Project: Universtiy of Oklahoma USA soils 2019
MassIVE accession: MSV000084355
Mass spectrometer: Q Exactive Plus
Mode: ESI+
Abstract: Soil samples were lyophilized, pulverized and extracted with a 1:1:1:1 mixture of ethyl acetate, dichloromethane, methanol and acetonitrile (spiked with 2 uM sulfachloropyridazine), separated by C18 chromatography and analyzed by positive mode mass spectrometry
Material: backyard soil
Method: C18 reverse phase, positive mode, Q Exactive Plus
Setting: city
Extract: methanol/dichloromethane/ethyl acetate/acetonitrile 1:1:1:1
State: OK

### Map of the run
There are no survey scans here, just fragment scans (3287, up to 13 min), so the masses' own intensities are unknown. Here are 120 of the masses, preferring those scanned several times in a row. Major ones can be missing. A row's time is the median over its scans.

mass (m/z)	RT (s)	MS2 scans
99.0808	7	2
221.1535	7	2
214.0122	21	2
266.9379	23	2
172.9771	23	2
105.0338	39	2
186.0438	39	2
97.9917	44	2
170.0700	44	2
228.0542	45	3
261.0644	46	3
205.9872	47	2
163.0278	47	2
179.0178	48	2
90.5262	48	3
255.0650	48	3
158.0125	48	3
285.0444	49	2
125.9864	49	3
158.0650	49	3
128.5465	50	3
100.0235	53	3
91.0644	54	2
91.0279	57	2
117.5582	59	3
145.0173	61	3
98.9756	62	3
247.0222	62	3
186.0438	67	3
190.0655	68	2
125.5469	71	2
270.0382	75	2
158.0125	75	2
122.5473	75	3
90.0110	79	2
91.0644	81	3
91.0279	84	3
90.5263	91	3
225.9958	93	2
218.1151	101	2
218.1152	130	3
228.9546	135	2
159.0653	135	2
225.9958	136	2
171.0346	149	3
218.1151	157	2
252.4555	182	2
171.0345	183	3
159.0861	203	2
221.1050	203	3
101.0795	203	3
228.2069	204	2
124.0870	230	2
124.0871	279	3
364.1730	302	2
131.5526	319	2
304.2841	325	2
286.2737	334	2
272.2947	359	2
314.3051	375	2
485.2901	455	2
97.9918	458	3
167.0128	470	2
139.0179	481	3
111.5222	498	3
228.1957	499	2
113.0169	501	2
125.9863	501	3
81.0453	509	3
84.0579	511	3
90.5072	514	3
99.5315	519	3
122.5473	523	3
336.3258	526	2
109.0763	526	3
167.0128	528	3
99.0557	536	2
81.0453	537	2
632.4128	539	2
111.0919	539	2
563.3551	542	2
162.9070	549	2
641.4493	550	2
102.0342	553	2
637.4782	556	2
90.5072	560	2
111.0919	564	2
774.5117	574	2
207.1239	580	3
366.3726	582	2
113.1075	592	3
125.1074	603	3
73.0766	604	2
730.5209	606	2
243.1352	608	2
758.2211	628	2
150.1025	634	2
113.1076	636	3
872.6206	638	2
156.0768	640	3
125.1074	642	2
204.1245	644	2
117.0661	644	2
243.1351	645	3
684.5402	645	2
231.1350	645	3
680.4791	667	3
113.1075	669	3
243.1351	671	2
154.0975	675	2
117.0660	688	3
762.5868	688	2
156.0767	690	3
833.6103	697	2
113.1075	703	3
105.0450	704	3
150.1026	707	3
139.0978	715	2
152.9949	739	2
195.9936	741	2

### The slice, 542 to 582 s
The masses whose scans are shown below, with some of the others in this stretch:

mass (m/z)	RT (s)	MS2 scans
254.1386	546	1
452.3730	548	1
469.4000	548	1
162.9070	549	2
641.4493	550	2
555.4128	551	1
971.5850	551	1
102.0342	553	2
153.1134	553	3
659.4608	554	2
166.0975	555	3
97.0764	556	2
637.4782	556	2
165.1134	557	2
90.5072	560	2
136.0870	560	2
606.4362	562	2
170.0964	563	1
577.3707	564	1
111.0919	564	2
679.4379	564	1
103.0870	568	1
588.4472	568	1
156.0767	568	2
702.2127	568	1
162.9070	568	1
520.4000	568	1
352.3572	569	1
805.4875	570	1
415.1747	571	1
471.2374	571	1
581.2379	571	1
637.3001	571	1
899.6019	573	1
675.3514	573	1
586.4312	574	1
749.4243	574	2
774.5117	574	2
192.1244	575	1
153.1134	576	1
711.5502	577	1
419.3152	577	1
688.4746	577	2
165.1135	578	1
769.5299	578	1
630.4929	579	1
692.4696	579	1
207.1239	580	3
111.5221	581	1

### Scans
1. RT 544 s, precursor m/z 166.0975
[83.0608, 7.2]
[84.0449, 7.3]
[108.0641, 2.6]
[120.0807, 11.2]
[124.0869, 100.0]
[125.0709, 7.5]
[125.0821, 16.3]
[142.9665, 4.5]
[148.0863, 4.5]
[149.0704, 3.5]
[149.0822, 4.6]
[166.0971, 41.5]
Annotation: Ion C8H12N3O+, likely [M+H]+ of C8H11N3O; structure open. Estimated probability 0.87.
Ranked candidates for C8H11N3O [M+H]+: N-(2,5-dimethylpyrimidin-4-yl)acetamide, CC(=O)Nc1nc(C)ncc1C (in silico) 9% | CC(=O)Nc1cnc(C)nc1C (in silico) 4% | CC(=O)Nc1nc(C)cnc1C (in silico) 4% | something else 83%
Annotated peaks: 166.0971 C8H12N3O+ precursor | 148.0863 C8H10N3+ (H2O lost) | 125.0709 C6H9N2O+ (C2H3N lost) | 124.0869 C6H10N3+ (C2H2O lost) | 84.0449 C4H6NO+ (C4H6N2 lost) | 83.0608 C4H7N2+ (C4H5NO lost)

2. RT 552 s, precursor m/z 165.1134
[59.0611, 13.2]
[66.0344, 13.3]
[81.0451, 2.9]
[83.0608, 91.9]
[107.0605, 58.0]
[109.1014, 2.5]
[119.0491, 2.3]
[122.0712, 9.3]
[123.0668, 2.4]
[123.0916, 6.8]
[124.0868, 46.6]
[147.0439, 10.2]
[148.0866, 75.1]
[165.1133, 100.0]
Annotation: Ion formula C8H13N4+; adduct and structure open. Estimated probability 1.00.
Annotated peaks: 165.1133 C8H13N4+ precursor | 148.0866 C8H10N3+ (NH3 lost) | 124.0868 C6H10N3+ (C2H3N lost) | 123.0916 C7H11N2+ (CH2N2 lost) | 122.0712 C6H8N3+ (C2H5N lost) | 107.0605 C6H7N2+ (C2H6N2 lost) | 83.0608 C4H7N2+ (C4H6N2 lost) | 66.0344 C4H4N+ (C4H9N3 lost) | 59.0611 C2H7N2+ (C6H6N2 lost)

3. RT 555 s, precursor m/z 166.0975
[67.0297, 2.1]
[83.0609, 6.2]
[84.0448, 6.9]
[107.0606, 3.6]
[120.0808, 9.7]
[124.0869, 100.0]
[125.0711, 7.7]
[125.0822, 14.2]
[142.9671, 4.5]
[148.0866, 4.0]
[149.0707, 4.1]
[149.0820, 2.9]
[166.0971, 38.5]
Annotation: Ion formula C8H12N3O+; adduct and structure open. Estimated probability 0.99.
Annotated peaks: 166.0971 C8H12N3O+ precursor | 149.0707 C8H9N2O+ (NH3 lost) | 125.0711 C6H9N2O+ (C2H3N lost) | 124.0869 C6H10N3+ (C2H2O lost) | 84.0448 C4H6NO+ (C4H6N2 lost) | 83.0609 C4H7N2+ (C4H5NO lost)

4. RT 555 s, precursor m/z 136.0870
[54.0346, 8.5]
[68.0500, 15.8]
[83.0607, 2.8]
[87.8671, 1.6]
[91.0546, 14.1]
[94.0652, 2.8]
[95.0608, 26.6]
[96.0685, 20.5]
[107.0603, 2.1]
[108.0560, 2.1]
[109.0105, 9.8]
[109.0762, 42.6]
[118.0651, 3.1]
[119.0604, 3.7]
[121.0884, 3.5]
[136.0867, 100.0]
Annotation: Ion formula C7H10N3+; adduct and structure open. Estimated probability 1.00.
Annotated peaks: 136.0867 C7H10N3+ precursor | 119.0604 C7H7N2+ (NH3 lost) | 109.0762 C6H9N2+ (HCN lost) | 108.0560 C5H6N3+ (C2H4 lost) | 107.0603 C6H7N2+ (CH3N lost) | 95.0608 C5H7N2+ (C2H3N lost) | 94.0652 C6H8N+ (CH2N2 lost) | 83.0607 C4H7N2+ (C3H3N lost) | 68.0500 C4H6N+ (C3H4N2 lost) | 54.0346 C3H4N+ (C4H6N2 lost)

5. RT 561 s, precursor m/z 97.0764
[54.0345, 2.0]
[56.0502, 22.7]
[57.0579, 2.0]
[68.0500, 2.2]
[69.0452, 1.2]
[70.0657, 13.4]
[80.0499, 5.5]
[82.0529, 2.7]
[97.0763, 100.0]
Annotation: Ion formula C5H9N2+; adduct and structure open. Estimated probability 1.00.
Annotated peaks: 97.0763 C5H9N2+ precursor | 80.0499 C5H6N+ (NH3 lost) | 70.0657 C4H8N+ (HCN lost) | 69.0452 C3H5N2+ (C2H4 lost) | 68.0500 C4H6N+ (CH3N lost) | 56.0502 C3H6N+ (C2H3N lost) | 54.0345 C3H4N+ (C2H5N lost)

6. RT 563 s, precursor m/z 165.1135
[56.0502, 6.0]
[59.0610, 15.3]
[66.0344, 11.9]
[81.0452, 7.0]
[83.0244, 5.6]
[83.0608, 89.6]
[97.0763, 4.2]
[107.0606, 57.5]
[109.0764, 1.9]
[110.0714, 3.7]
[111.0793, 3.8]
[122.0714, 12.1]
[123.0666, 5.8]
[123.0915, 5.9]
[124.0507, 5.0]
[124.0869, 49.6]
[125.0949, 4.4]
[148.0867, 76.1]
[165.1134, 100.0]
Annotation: Ion formula C8H13N4+; adduct and structure open. Estimated probability 1.00.
Annotated peaks: 165.1134 C8H13N4+ precursor | 148.0867 C8H10N3+ (NH3 lost) | 124.0869 C6H10N3+ (C2H3N lost) | 123.0915 C7H11N2+ (CH2N2 lost) | 123.0666 C5H7N4+ (C3H6 lost) | 122.0714 C6H8N3+ (C2H5N lost) | 110.0714 C5H8N3+ (C3H5N lost) | 107.0606 C6H7N2+ (C2H6N2 lost) | 97.0763 C5H9N2+ (C3H4N2 lost) | 83.0608 C4H7N2+ (C4H6N2 lost) | 81.0452 C4H5N2+ (C4H8N2 lost) | 66.0344 C4H4N+ (C4H9N3 lost) | 59.0610 C2H7N2+ (C6H6N2 lost) | 56.0502 C3H6N+ (C5H7N3 lost)

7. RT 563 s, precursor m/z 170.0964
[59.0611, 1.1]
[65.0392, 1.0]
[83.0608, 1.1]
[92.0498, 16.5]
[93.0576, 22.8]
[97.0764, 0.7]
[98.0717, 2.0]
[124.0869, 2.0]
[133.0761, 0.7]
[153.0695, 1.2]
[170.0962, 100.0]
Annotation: Ion formula C12H12N+; adduct and structure open. Estimated probability 1.00. Likely class: Benzene and substituted derivatives.
Annotated peaks: 170.0962 C12H12N+ precursor | 153.0695 C12H9+ (NH3 lost) | 93.0576 C6H7N+• | 92.0498 C6H6N+ (C6H6 lost) | 65.0392 C5H5+ (C7H7N lost)

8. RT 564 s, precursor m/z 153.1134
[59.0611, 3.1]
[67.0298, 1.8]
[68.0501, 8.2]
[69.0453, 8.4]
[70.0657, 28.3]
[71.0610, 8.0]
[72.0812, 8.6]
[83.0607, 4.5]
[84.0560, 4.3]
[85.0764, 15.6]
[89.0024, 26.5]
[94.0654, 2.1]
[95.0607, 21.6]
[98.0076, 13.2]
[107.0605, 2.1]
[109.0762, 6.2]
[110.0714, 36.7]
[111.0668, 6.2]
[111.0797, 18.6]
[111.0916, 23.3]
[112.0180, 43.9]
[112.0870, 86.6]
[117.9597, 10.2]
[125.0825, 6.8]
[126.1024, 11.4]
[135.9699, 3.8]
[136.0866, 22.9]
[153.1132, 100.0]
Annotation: Ion formula C7H13N4+; adduct and structure open. Estimated probability 0.97.
Annotated peaks: 153.1132 C7H13N4+ precursor | 136.0866 C7H10N3+ (NH3 lost) | 126.1024 C6H12N3+ (HCN lost) | 125.0825 C5H9N4+ (C2H4 lost) | 112.0870 C5H10N3+ (C2H3N lost) | 111.0916 C6H11N2+ (CH2N2 lost) | 111.0668 C4H7N4+ (C3H6 lost) | 110.0714 C5H8N3+ (C2H5N lost) | 109.0762 C6H9N2+ (CH4N2 lost) | 95.0607 C5H7N2+ (C2H6N2 lost) | 85.0764 C4H9N2+ (C3H4N2 lost) | 84.0560 C3H6N3+ (C4H7N lost) | 83.0607 C4H7N2+ (C3H6N2 lost) | 72.0812 C4H10N+ (C3H3N3 lost) | 71.0610 C3H7N2+ (C4H6N2 lost) | 70.0657 C4H8N+ (C3H5N3 lost) | 69.0453 C3H5N2+ (C4H8N2 lost) | 68.0501 C4H6N+ (C3H7N3 lost)

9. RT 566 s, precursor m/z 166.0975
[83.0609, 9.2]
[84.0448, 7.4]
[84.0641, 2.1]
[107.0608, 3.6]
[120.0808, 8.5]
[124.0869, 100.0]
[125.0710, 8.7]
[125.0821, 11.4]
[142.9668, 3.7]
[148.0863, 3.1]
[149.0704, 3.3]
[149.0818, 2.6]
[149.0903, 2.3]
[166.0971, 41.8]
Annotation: Ion formula C8H12N3O+; adduct and structure open. Estimated probability 0.99.
Annotated peaks: 166.0971 C8H12N3O+ precursor | 125.0710 C6H9N2O+ (C2H3N lost) | 124.0869 C6H10N3+ (C2H2O lost) | 84.0448 C4H6NO+ (C4H6N2 lost) | 83.0609 C4H7N2+ (C4H5NO lost)

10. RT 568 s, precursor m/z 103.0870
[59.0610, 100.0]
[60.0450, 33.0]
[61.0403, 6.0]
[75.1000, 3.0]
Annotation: Ion C4H11N2O+, likely [M+H]+ of C4H10N2O; structure open. Estimated probability 0.91.
Ranked candidates for C4H10N2O [M+H]+: 2,5-dimethyl-1,3,4-oxadiazolidine, CC1NNC(C)O1 9% | 3,5-dimethyl-1,2,4-oxadiazolidine, CC1NOC(C)N1 3% | something else 88%
Annotated peaks: 60.0450 C2H6NO+ (C2H5N lost) | 59.0610 C2H7N2+ (C2H4O lost)

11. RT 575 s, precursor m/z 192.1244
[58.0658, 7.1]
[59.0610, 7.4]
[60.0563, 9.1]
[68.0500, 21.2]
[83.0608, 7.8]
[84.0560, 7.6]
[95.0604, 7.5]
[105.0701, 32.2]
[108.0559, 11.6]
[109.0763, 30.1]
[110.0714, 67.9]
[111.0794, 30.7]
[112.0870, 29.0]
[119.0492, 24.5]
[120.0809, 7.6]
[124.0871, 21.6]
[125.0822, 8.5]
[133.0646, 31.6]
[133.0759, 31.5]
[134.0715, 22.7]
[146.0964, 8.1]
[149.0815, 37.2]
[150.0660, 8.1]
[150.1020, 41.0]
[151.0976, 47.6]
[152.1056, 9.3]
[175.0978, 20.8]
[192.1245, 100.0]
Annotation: Ion formula C9H14N5+; adduct and structure open. Estimated probability 1.00.
Annotated peaks: 192.1245 C9H14N5+ precursor | 175.0978 C9H11N4+ (NH3 lost) | 151.0976 C7H11N4+ (C2H3N lost) | 150.1020 C8H12N3+ (CH2N2 lost) | 134.0715 C7H8N3+ (C2H6N2 lost) | 133.0759 C8H9N2+ (CH5N3 lost) | 133.0646 C7H7N3+• | 125.0822 C5H9N4+ (C4H5N lost) | 124.0871 C6H10N3+ (C3H4N2 lost) | 112.0870 C5H10N3+ (C4H4N2 lost) | 110.0714 C5H8N3+ (C4H6N2 lost) | 109.0763 C6H9N2+ (C3H5N3 lost) | 108.0559 C5H6N3+ (C4H8N2 lost) | 95.0604 C5H7N2+ (C4H7N3 lost) | 84.0560 C3H6N3+ (C6H8N2 lost) | 83.0608 C4H7N2+ (C5H7N3 lost) | 68.0500 C4H6N+ (C5H8N4 lost) | 59.0610 C2H7N2+ (C7H7N3 lost) | 58.0658 C3H8N+ (C6H6N4 lost)

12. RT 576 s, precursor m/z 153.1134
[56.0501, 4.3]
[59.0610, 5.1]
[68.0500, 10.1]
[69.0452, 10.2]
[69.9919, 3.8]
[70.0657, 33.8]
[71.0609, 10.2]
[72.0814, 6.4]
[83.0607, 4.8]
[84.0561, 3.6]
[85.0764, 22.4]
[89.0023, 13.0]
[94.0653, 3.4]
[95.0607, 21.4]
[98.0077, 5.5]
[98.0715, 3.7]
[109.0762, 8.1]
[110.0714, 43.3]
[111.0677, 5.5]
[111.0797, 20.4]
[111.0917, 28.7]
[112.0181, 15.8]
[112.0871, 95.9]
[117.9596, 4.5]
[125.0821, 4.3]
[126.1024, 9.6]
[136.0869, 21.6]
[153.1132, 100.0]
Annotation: Ion formula C7H13N4+; adduct and structure open. Estimated probability 1.00.
Annotated peaks: 153.1132 C7H13N4+ precursor | 136.0869 C7H10N3+ (NH3 lost) | 126.1024 C6H12N3+ (HCN lost) | 125.0821 C5H9N4+ (C2H4 lost) | 112.0871 C5H10N3+ (C2H3N lost) | 111.0917 C6H11N2+ (CH2N2 lost) | 111.0677 C4H7N4+ (C3H6 lost) | 110.0714 C5H8N3+ (C2H5N lost) | 109.0762 C6H9N2+ (CH4N2 lost) | 95.0607 C5H7N2+ (C2H6N2 lost) | 85.0764 C4H9N2+ (C3H4N2 lost) | 83.0607 C4H7N2+ (C3H6N2 lost) | 72.0814 C4H10N+ (C3H3N3 lost) | 71.0609 C3H7N2+ (C4H6N2 lost) | 70.0657 C4H8N+ (C3H5N3 lost) | 69.0452 C3H5N2+ (C4H8N2 lost) | 68.0500 C4H6N+ (C3H7N3 lost) | 59.0610 C2H7N2+ (C5H6N2 lost) | 56.0501 C3H6N+ (C4H7N3 lost)

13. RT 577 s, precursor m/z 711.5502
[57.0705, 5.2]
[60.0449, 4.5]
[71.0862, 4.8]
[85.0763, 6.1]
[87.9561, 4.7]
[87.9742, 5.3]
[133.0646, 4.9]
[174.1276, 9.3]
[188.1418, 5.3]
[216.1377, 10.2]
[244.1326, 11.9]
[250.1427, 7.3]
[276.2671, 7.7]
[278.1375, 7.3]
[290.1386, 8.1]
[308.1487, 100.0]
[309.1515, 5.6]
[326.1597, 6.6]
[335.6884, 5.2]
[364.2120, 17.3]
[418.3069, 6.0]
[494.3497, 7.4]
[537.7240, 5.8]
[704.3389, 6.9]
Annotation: Small ions: 174.1276 C12H16N+, 85.0763 C4H9N2+, 57.0705 C4H9+. Candidate ion formulas, none certain: C40H75N2O8+, score 0.09. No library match.

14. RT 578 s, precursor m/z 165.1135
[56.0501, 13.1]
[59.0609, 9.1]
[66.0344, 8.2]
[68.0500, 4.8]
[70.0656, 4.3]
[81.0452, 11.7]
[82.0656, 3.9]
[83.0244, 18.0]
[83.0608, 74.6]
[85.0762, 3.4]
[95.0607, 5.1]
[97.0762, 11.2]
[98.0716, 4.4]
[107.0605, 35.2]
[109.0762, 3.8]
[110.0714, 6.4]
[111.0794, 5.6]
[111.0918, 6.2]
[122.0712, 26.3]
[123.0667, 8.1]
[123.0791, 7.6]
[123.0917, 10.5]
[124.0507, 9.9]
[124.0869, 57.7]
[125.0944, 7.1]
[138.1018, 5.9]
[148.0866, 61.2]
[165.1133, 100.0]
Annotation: Ion formula C8H13N4+; adduct and structure open. Estimated probability 1.00.
Annotated peaks: 165.1133 C8H13N4+ precursor | 148.0866 C8H10N3+ (NH3 lost) | 124.0869 C6H10N3+ (C2H3N lost) | 123.0917 C7H11N2+ (CH2N2 lost) | 123.0791 C6H9N3+• | 123.0667 C5H7N4+ (C3H6 lost) | 122.0712 C6H8N3+ (C2H5N lost) | 111.0918 C6H11N2+ (C2H2N2 lost) | 110.0714 C5H8N3+ (C3H5N lost) | 109.0762 C6H9N2+ (C2H4N2 lost) | 107.0605 C6H7N2+ (C2H6N2 lost) | 98.0716 C4H8N3+ (C4H5N lost) | 97.0762 C5H9N2+ (C3H4N2 lost) | 95.0607 C5H7N2+ (C3H6N2 lost) | 85.0762 C4H9N2+ (C4H4N2 lost) | 83.0608 C4H7N2+ (C4H6N2 lost) | 82.0656 C5H8N+ (C3H5N3 lost) | 81.0452 C4H5N2+ (C4H8N2 lost) | 70.0656 C4H8N+ (C4H5N3 lost) | 68.0500 C4H6N+ (C4H7N3 lost) | 66.0344 C4H4N+ (C4H9N3 lost) | 59.0609 C2H7N2+ (C6H6N2 lost) | 56.0501 C3H6N+ (C5H7N3 lost)

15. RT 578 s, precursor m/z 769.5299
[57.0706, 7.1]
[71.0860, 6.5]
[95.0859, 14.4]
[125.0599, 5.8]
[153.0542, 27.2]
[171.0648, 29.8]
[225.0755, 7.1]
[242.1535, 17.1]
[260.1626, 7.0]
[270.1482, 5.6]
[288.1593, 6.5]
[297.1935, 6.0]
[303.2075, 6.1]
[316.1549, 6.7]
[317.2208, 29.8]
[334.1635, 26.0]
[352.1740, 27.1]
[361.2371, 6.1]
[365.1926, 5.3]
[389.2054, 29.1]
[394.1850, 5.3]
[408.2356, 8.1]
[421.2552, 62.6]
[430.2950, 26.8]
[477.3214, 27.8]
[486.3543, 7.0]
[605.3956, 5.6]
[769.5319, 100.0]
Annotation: Small ions: 95.0859 C7H11+, 71.0860 C5H11+, 57.0706 C4H9+. No confident formula. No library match.

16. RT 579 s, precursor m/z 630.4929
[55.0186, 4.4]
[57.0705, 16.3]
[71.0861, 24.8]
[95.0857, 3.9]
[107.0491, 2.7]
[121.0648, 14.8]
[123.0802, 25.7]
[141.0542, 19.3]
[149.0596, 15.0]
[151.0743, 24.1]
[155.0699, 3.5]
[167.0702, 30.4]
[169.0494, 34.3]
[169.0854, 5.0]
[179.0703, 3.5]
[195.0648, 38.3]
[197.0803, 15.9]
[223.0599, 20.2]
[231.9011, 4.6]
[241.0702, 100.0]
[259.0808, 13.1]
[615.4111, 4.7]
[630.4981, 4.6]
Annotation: Ion C35H68NO8+, likely [M+NH4]+ of C35H64O8; structure open. Estimated probability 0.78.
Annotated peaks: 630.4981 C35H68NO8+ precursor | 259.0808 C11H15O7+ | 241.0702 C11H13O6+ | 223.0599 C11H11O5+ | 197.0803 C10H13O4+ | 195.0648 C10H11O4+ | 169.0854 C9H13O3+ | 169.0494 C8H9O4+ | 167.0702 C9H11O3+ | 149.0596 C9H9O2+ | 141.0542 C7H9O3+ | 123.0802 C8H11O+ | 121.0648 C8H9O+ | 71.0861 C5H11+ | 57.0705 C4H9+ | 55.0186 C3H3O+

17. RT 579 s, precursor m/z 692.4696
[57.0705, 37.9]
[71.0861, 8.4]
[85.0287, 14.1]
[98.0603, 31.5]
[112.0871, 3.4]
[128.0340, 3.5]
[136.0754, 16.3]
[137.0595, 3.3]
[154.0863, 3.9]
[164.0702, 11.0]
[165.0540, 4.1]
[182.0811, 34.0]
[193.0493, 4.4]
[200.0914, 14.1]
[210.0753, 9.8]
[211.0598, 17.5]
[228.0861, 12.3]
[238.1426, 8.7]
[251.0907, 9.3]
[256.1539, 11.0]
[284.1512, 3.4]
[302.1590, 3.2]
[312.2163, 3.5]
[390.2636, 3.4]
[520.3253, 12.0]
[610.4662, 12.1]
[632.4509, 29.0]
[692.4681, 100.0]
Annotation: Neutral losses: C2H4O2 to 632.4509. Small ions: 128.0340 C5H6NO3+, 85.0287 C4H5O2+, 71.0861 C5H11+, 57.0705 C4H9+. Candidate ion formulas, none certain: C39H66NO9+, score 0.15. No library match.

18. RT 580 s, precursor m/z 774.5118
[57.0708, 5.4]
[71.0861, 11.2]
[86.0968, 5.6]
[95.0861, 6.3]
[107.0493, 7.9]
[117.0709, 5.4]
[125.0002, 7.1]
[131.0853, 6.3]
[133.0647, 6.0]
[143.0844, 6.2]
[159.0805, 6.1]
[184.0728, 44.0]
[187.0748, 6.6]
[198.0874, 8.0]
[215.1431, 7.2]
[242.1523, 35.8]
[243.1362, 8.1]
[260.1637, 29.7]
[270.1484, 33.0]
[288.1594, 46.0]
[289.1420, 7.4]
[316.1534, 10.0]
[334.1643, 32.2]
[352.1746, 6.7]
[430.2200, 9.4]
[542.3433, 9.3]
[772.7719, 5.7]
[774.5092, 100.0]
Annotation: Lipid: PC 36:8 (C44H72NO8P, [M+H]+).
Annotated peaks: 774.5092 C44H73NO8P+ precursor | 542.3433 C32H49NO4P+ | 289.1420 C10H26O7P+ | 260.1637 C16H22NO2+ | 243.1362 C9H24O5P+ | 242.1523 C9H25NO4P+ | 215.1431 C15H19O+ | 187.0748 C12H11O2+ | 184.0728 C5H15NO4P+ | 159.0805 C11H11O+ | 133.0647 C9H9O+ | 131.0853 C10H11+ | 125.0002 C2H6O4P+ | 117.0709 C9H9+ | 107.0493 C7H7O+ | 95.0861 C7H11+ | 86.0968 C5H12N+ | 71.0861 C5H11+ | 57.0708 C4H9+

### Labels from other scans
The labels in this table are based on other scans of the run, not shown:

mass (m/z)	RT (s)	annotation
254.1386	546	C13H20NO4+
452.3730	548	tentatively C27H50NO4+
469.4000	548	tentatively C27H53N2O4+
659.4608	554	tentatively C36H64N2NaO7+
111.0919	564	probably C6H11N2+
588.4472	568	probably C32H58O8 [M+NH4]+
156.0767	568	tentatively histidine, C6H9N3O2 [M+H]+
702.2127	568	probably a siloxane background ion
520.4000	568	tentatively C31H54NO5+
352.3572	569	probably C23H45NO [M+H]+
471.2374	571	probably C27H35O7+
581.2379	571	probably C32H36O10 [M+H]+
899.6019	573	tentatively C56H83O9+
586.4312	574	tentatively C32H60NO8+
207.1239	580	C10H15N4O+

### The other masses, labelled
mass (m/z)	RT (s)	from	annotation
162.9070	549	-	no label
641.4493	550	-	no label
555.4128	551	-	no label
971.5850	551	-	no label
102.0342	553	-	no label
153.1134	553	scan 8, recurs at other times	C7H13N4+ (perhaps background, or a peak's tail)
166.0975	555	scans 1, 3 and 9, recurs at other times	probably C8H11N3O [M+H]+ (perhaps background, or a peak's tail)
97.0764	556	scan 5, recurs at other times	C5H9N2+ (perhaps background, or a peak's tail)
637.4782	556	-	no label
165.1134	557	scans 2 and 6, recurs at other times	C8H13N4+ (perhaps background, or a peak's tail)
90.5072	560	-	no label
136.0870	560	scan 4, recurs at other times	C7H10N3+ (perhaps background, or a peak's tail)
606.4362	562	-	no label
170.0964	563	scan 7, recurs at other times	C12H12N+ (perhaps background, or a peak's tail)
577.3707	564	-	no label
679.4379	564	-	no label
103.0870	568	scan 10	probably C4H10N2O [M+H]+
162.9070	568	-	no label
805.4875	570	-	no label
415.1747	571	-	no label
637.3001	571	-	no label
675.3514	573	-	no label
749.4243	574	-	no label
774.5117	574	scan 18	PC 36:8, C44H72NO8P [M+H]+
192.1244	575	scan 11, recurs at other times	C9H14N5+ (perhaps background, or a peak's tail)
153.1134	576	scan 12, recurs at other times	C7H13N4+ (perhaps background, or a peak's tail)
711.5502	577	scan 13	no label
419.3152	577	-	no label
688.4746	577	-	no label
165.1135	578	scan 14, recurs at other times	C8H13N4+ (perhaps background, or a peak's tail)
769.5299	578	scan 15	no label
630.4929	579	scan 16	probably C35H64O8 [M+NH4]+
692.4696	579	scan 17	no label
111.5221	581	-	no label